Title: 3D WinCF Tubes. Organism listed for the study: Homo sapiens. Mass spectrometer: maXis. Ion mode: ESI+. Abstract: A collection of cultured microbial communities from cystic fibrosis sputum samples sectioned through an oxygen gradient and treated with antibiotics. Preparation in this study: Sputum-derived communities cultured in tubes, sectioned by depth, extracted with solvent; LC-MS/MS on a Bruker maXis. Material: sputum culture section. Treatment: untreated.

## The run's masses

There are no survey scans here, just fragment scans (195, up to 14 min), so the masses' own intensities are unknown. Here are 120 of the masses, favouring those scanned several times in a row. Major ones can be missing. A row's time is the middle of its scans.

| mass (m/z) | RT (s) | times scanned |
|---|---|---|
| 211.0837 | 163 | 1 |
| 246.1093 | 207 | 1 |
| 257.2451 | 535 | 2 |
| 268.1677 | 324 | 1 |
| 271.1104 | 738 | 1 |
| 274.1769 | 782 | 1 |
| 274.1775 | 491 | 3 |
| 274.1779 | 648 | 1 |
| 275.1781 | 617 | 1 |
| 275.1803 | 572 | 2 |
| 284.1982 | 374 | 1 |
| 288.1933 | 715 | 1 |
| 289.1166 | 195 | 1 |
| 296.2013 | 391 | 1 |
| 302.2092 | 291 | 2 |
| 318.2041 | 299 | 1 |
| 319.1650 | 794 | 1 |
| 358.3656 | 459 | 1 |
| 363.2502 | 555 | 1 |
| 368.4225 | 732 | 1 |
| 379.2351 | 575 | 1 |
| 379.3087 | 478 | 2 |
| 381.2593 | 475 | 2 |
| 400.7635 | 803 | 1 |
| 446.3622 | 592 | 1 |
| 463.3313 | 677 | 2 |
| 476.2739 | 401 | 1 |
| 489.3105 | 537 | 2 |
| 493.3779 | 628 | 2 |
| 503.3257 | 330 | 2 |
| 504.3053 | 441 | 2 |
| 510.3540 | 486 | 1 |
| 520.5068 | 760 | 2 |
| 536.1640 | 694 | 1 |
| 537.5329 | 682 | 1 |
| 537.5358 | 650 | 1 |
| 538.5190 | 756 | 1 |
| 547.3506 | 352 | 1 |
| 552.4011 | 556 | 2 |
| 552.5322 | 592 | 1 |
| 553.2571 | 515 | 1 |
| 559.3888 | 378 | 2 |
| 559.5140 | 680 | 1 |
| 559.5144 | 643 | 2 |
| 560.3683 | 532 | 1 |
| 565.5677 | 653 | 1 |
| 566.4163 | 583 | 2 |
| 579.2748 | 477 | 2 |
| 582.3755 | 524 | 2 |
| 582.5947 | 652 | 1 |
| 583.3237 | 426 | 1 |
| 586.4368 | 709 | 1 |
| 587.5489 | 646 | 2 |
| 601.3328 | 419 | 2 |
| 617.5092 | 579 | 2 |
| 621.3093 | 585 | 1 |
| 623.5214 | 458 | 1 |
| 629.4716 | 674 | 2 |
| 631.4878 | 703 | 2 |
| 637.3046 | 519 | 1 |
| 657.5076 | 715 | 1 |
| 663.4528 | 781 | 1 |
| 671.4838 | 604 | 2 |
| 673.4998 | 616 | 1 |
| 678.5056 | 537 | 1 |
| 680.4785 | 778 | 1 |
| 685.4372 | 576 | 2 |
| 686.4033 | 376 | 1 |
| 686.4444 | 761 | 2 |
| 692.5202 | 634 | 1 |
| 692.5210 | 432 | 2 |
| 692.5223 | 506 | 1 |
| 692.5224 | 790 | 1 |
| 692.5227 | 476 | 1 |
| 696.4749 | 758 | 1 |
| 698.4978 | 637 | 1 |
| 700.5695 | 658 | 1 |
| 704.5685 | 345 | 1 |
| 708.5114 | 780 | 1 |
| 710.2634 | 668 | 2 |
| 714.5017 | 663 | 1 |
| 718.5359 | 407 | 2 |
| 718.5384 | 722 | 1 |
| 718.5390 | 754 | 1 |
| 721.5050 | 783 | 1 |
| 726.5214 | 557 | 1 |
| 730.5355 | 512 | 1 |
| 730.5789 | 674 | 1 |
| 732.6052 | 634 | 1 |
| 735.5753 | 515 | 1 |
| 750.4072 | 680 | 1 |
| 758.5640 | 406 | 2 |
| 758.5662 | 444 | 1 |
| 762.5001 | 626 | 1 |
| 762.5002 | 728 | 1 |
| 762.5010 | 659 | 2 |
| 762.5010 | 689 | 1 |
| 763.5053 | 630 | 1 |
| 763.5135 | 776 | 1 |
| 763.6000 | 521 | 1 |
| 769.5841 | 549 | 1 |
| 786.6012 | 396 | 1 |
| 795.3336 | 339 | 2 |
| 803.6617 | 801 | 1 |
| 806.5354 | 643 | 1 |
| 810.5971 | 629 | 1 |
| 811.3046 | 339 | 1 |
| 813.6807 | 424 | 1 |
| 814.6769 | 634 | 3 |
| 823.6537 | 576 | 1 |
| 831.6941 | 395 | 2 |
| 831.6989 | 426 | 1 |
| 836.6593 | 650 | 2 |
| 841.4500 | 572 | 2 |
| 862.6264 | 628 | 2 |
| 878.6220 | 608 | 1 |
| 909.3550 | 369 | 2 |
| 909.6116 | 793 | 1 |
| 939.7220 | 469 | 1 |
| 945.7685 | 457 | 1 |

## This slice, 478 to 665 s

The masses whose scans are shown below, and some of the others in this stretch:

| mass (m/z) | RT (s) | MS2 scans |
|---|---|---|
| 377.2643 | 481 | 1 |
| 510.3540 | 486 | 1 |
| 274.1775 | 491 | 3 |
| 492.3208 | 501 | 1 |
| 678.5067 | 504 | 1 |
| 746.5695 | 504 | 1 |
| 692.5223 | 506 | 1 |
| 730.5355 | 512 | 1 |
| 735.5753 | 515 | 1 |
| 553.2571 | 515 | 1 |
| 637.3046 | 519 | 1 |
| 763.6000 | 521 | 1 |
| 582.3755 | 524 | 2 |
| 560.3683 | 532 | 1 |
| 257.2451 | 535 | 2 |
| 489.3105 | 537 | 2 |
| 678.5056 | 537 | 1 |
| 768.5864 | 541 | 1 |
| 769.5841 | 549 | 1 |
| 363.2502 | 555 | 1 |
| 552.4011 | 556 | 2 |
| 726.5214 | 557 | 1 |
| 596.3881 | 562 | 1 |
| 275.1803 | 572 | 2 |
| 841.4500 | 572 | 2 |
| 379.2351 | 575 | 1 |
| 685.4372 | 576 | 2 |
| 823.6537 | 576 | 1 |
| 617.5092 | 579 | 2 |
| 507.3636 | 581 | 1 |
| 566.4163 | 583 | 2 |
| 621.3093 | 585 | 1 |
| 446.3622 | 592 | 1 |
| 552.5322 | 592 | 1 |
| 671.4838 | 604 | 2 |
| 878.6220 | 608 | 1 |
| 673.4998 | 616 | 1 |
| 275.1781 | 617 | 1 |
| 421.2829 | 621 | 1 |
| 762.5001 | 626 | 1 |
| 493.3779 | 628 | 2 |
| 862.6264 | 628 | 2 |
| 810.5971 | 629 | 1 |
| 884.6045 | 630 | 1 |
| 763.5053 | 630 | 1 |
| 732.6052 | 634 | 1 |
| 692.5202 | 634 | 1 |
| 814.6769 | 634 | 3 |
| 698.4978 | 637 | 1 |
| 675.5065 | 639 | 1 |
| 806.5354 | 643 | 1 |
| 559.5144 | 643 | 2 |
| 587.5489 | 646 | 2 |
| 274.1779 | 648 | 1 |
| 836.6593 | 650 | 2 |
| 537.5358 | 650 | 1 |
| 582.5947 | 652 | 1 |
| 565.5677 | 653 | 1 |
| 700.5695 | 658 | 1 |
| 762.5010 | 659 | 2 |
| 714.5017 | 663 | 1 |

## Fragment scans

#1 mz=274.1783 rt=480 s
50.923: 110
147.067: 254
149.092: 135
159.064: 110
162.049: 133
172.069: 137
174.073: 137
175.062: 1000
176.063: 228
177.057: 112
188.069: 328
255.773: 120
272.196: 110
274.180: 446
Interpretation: Tentative composition C17H24NO2+.

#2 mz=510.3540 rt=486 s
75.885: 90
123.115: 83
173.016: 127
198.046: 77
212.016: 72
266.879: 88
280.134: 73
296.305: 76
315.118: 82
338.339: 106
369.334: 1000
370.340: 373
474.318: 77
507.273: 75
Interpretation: lysophosphatidylethanolamine; LPE 20:0; C25H52NO7P; [M+H]+.
Assigned peaks: 369.334 C23H45O3+ (C2H8NO4P lost); 338.339 C22H44NO+ (C3H9O6P lost); 123.115 C9H15+

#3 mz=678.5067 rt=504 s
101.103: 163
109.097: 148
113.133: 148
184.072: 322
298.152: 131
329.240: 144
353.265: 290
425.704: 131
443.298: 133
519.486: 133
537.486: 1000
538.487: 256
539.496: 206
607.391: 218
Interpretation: Tentative composition C36H73NO8P+. Estimated probability 0.89.
Assigned peaks: 537.486 C34H65O4+ (C2H8NO4P lost); 519.486 C31H68O3P+ (C5H5NO5 lost); 353.265 C21H37O4+; 113.133 C8H17+

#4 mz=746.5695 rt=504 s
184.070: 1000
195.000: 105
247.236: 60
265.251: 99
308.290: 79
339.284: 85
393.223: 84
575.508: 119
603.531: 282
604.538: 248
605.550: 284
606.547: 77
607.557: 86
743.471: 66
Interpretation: Composition C41H81NO8P+; not identified further.

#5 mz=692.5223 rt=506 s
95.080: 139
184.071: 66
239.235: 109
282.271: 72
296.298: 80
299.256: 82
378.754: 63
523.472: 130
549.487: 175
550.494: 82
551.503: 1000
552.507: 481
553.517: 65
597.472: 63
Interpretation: Composition C37H75NO8P+; not identified further. Estimated probability 1.00. Class: Glycerophospholipids.
Assigned peaks: 553.517 C35H69O4+ (C2H6NO4P lost); 551.503 C35H67O4+ (C2H8NO4P lost); 550.494 C31H69NO4P+ (C6H6O4 lost); 549.487 C35H65O4+; 523.472 C33H63O4+ (C4H12NO4P lost); 299.256 C18H35O3+; 239.235 C16H31O+

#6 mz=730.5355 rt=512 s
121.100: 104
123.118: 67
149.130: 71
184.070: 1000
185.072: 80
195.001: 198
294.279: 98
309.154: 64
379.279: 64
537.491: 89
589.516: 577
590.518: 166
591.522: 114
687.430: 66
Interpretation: Composition C40H77NO8P+; not identified further.

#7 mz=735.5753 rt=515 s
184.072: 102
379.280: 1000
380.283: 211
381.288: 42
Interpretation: Composition C42H80NaO8+; not identified further. Estimated probability 0.95. Class: Glycerolipids.

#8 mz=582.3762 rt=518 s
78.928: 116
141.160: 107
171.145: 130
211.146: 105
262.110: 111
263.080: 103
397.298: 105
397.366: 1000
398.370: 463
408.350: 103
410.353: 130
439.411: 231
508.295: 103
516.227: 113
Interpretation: Tentative composition C28H57NO9P+. Estimated probability 0.75. Class: Glycerophospholipids.
Assigned peaks: 397.366 C25H49O3+ (C3H8NO6P lost); 263.080 C14H16O3P+

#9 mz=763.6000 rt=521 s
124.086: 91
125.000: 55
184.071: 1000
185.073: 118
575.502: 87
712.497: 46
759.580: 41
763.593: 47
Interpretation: Tentative composition C41H84N2O8P+.

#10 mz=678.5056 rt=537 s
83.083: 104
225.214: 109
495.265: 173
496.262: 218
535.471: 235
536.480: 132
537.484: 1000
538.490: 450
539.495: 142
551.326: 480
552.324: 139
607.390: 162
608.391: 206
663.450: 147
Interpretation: Level 3: PE 31:0 | C36H72NO8P | [M+H]+.
Assigned peaks: 537.484 C34H65O4+ (C2H8NO4P lost); 536.480 C30H67NO4P+ (C6H6O4 lost); 535.471 C34H63O4+

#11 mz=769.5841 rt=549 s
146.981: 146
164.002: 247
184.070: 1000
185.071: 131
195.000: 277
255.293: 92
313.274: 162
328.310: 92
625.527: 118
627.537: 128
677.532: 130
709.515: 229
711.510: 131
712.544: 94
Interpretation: Tentative composition C43H82N2O7P+.

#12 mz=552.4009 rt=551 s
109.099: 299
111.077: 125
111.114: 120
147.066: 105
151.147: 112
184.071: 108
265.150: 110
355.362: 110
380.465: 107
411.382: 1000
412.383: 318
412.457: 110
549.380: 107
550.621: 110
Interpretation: Tentative composition C28H59NO7P+.

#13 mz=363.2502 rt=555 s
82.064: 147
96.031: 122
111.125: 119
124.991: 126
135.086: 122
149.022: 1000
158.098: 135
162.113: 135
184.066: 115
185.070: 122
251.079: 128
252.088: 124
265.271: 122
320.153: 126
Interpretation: Composition C22H35O4+; not identified further. A better scan would help confirm this. Much of the strong signal is not assigned to this ion.

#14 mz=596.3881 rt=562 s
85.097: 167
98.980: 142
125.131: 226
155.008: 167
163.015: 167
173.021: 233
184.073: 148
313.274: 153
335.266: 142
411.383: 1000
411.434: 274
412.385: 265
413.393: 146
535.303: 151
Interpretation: Tentative composition C29H59NO9P+. A better scan would help confirm this.

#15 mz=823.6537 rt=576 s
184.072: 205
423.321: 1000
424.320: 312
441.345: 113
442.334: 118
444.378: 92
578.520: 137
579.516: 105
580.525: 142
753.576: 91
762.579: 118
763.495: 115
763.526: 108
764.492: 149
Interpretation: Tentative composition C54H88NaO4+. A better scan would help confirm this. Estimated probability 0.86.
Assigned peaks: 753.576 C49H78NaO4+ (C5H10 lost); 579.516 C40H67O2+

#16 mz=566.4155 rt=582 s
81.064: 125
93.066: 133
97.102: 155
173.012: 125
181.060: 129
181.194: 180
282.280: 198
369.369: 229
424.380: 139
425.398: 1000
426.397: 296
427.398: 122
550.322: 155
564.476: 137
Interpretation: [M+H]+ of LPE 24:0, C29H60NO7P (rule-based lipid annotation).
Assigned peaks: 425.398 C27H53O3+ (C2H8NO4P lost); 424.380 C26H50NO3+; 369.369 C24H49O2+ (C5H12NO5P lost); 282.280 C18H36NO+; 181.194 C13H25+; 181.060 C6H14O4P+; 97.102 C7H13+

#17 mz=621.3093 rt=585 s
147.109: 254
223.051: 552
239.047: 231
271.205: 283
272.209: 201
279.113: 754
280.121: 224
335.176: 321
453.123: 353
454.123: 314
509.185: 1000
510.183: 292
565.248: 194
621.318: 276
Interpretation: Likely formula C33H50O7P2 ([M+H]+, ion C33H51O7P2+). A better scan would help confirm this. Estimated probability 0.92.
Candidates for C33H50O7P2 [M+H]+, with the chance of each: CC(C)(C)c1ccc(OP2OCC3(CO2)COP(=O)(Oc2ccc(C(C)(C)C)cc2C(C)(C)C)OC3)c(C(C)(C)C)c1, p=0.40; not listed, p=0.60
Assigned peaks: 565.248 C29H43O7P2+ (C4H8 lost); 509.185 C25H35O7P2+ (C8H16 lost); 453.123 C21H27O7P2+ (C12H24 lost); 271.205 C19H27O+

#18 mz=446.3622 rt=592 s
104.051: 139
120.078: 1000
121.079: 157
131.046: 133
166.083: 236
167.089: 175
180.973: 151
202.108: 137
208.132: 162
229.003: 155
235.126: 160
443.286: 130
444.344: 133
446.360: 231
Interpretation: Likely formula C28H47NO3 ([M+H]+, ion C28H48NO3+). Much of the strong signal is not assigned to this ion.

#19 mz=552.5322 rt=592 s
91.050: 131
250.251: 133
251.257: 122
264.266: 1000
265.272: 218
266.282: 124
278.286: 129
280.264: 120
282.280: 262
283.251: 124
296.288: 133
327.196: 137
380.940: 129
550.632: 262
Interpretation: Level 3: Cer 18:1;O2/17:0 | C35H69NO3 | [M+H]+.
Assigned peaks: 282.280 C18H36NO+; 280.264 C18H34NO+; 266.282 C18H36N+; 264.266 C18H34N+; 250.251 C17H32N+

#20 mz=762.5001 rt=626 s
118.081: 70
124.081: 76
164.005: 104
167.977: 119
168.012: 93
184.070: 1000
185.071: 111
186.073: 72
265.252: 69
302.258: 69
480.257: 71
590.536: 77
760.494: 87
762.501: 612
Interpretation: Tentative composition C41H74NNaO8P+. Estimated probability 0.86. Class: Glycerophospholipids. Another ion of the same compound would help confirm this.
Assigned peaks: 265.252 C18H33O+; 186.073 C6H13NNaO4+

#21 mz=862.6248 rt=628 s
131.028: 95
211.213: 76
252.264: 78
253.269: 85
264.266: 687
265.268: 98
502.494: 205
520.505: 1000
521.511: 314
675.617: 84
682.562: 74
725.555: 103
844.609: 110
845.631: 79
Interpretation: [M+H]+ of C46H87NO13. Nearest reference: Hex2Cer 18:1;O2/16:0; the fit is partial. (dihexosylceramide).
Assigned peaks: 682.562 C40H76NO7+ (C6H12O6 lost); 520.505 C34H66NO2+; 502.494 C34H64NO+; 264.266 C18H34N+

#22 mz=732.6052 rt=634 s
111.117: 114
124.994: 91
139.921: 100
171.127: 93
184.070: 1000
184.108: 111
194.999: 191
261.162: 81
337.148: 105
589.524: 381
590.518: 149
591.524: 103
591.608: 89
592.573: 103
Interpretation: Small ions: 111.117 C8H15+.

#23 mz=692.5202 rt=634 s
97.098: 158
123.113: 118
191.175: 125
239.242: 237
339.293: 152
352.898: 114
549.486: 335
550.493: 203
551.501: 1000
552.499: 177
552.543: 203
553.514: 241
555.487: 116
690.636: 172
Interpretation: Fragments are those of a phosphatidylethanolamine. Mass fits PE 32:0, C37H74NO8P, as [M+H]+.
Assigned peaks: 555.487 C34H68O3P+ (C3H7NO5 lost); 553.514 C35H69O4+ (C2H6NO4P lost); 552.499 C34H66NO4+ (C3H9O4P lost); 551.501 C35H67O4+ (C2H8NO4P lost); 550.493 C31H69NO4P+ (C6H6O4 lost); 549.486 C35H65O4+

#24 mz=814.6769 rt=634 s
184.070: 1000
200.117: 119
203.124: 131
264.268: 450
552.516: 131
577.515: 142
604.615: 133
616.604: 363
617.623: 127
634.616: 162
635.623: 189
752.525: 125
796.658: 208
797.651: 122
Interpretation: Mass differences fit NH3 to 797.651, C6H12O6 to 634.616.

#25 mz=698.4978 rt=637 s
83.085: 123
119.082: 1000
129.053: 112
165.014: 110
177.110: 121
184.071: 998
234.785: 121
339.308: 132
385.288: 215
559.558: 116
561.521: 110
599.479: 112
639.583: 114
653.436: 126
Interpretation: Mass differences fit C2H7N to 653.436. Small ions: 83.085 C6H11+.

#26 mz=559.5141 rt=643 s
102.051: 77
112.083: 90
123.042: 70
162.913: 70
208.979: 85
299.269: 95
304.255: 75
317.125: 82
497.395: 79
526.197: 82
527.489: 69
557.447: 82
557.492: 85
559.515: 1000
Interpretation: Composition C34H68N2NaO2+; not identified further. Another ion of the same compound would help confirm this.

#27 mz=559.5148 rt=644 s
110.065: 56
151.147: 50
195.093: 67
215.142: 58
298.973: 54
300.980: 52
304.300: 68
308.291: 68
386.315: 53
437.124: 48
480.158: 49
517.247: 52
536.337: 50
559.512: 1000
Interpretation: Tentative composition C34H68N2NaO2+. Another ion of the same compound would help confirm this.

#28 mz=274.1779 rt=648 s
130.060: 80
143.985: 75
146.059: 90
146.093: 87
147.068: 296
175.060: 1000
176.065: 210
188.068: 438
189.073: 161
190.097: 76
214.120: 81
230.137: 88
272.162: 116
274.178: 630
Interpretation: Not annotated.

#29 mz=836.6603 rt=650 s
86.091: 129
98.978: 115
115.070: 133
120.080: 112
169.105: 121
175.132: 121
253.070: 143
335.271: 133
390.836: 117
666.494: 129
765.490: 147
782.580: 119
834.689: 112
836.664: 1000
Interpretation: Composition C47H91NNaO9+; not identified further. Another ion of the same compound would help confirm this.

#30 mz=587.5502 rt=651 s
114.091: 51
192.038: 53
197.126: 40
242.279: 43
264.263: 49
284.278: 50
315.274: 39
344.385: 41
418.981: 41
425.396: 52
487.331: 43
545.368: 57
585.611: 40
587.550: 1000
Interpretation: Tentative composition C36H72N2NaO2+. Another ion of the same compound would help confirm this.

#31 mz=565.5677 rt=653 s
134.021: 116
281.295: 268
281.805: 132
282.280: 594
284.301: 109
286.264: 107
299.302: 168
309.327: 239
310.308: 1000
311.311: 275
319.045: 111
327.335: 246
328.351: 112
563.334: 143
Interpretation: Tentative composition C36H73N2O2+. Estimated probability 0.58.
Candidates for C36H72N2O2 [M+H]+, with the chance of each: N-[2-(hexadecanoylamino)ethyl]octadecanamide, CCCCCCCCCCCCCCCCCC(=O)NCCNC(=O)CCCCCCCCCCCCCCC, p=0.21; N-[4-(hexadecanoylamino)butyl]hexadecanamide, CCCCCCCCCCCCCCCC(=O)NCCCCNC(=O)CCCCCCCCCCCCCCC, p=0.12; not listed, p=0.67
Assigned peaks: 327.335 C20H43N2O+; 310.308 C20H40NO+; 309.327 C20H41N2+; 299.302 C18H39N2O+; 282.280 C18H36NO+; 281.295 C18H37N2+

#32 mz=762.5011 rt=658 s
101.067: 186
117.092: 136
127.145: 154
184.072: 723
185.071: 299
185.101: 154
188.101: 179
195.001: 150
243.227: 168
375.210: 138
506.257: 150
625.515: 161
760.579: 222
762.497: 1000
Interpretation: Tentative composition C41H74NNaO8P+. Another ion of the same compound would help confirm this. Estimated probability 0.71.
Assigned peaks: 762.497 C41H74NNaO8P+ precursor; 625.515 C39H70NaO4+ (C2H4NO4P lost); 195.001 C3H9NaO6P+; 117.092 C6H13O2+

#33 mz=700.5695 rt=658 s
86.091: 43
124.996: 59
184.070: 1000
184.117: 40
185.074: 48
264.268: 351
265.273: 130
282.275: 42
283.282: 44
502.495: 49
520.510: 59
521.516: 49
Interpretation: Level 3: HexCer 18:1;O2/16:0 | C40H77NO8 | [M+H]+.
Assigned peaks: 520.510 C34H66NO2+ (C6H12O6 lost); 502.495 C34H64NO+ (C6H14O7 lost); 264.268 C18H34N+

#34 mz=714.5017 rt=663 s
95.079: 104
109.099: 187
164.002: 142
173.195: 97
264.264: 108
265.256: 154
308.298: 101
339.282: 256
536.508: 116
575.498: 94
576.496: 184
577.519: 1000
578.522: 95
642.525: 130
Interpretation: Tentatively the lipid PA 36:4 (C39H69O8P, [M+NH4]+). A better scan would help confirm this. Estimated probability 0.66.
Assigned peaks: 577.519 C37H69O4+ (C2H4NO4P lost); 576.496 C36H66NO4+ (C3H7O4P lost); 575.498 C37H67O4+ (C2H6NO4P lost)

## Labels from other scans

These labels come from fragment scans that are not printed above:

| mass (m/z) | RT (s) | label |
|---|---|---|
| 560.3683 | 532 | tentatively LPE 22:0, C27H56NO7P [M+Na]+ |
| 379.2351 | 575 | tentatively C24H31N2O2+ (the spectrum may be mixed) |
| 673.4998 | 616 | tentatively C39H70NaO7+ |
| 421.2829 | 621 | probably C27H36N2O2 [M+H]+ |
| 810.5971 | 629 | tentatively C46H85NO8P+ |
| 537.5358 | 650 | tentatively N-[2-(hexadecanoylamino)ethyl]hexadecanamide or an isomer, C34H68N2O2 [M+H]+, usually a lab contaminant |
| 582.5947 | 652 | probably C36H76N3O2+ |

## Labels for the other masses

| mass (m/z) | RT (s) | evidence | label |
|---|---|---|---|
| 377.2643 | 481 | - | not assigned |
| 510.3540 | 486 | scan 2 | LPE 20:0, C25H52NO7P [M+H]+ |
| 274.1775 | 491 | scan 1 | tentatively C17H24NO2+ |
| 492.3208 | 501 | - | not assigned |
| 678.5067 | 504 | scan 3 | tentatively C36H73NO8P+ |
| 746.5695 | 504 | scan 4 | probably C41H81NO8P+ |
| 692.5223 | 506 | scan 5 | C37H75NO8P+ |
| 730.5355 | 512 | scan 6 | probably C40H77NO8P+ |
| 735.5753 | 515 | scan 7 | C42H80NaO8+ |
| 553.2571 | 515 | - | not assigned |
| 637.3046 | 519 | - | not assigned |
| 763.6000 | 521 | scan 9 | tentatively C41H84N2O8P+ |
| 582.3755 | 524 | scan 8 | tentatively C28H57NO9P+ |
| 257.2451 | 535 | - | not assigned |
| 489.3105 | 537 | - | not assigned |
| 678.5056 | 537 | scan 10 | PE 31:0, C36H72NO8P [M+H]+ |
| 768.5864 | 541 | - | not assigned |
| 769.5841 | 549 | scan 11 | tentatively C43H82N2O7P+ |
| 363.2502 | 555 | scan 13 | probably C22H35O4+ (the spectrum may be mixed) |
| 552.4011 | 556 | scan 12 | tentatively C28H59NO7P+ |
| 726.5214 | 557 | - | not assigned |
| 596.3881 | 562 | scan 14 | tentatively C29H59NO9P+ |
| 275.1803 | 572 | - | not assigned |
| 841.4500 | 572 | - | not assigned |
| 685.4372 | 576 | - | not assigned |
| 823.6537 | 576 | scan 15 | tentatively C54H88NaO4+ |
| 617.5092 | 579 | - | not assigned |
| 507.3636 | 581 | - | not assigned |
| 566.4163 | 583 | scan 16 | LPE 24:0, C29H60NO7P [M+H]+ |
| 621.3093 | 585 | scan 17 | probably C33H50O7P2 [M+H]+ |
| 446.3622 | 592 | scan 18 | probably C28H47NO3 [M+H]+ (the spectrum may be mixed) |
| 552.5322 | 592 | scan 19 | Cer 18:1;O2/17:0, C35H69NO3 [M+H]+ |
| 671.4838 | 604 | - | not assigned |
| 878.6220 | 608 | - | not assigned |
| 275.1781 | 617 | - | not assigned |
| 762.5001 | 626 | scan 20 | tentatively C41H74NNaO8P+ |
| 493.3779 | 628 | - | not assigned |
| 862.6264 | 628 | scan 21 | tentatively Hex2Cer 18:1;O2/16:0 or an isomer, C46H87NO13 [M+H]+ |
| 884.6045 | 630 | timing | probably [M+Na]+ of the molecule that gives 862.6264 (tentatively Hex2Cer 18:1;O2/16:0 or an isomer) |
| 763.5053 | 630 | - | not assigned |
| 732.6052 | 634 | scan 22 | not assigned |
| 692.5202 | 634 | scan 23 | PE 32:0, C37H74NO8P [M+H]+ |
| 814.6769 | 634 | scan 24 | not assigned |
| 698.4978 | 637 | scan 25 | not assigned |
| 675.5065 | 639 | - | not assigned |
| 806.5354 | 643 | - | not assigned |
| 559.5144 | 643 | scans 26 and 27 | probably C34H68N2NaO2+ |
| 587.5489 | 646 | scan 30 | tentatively C36H72N2NaO2+ |
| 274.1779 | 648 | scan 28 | not assigned |
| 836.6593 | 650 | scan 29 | probably C47H91NNaO9+ |
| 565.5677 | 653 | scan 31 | tentatively C36H73N2O2+ |
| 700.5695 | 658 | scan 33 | HexCer 18:1;O2/16:0, C40H77NO8 [M+H]+ |
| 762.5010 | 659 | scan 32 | tentatively C41H74NNaO8P+ |
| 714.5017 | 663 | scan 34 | tentatively PA 36:4, C39H69O8P [M+NH4]+ |

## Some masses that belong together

- At 628 s, 2 masses probably come from one molecule, tentatively Hex2Cer 18:1;O2/16:0 or an isomer (C46H87NO13): 862.6264 [M+H]+ and 884.6045 [M+Na]+.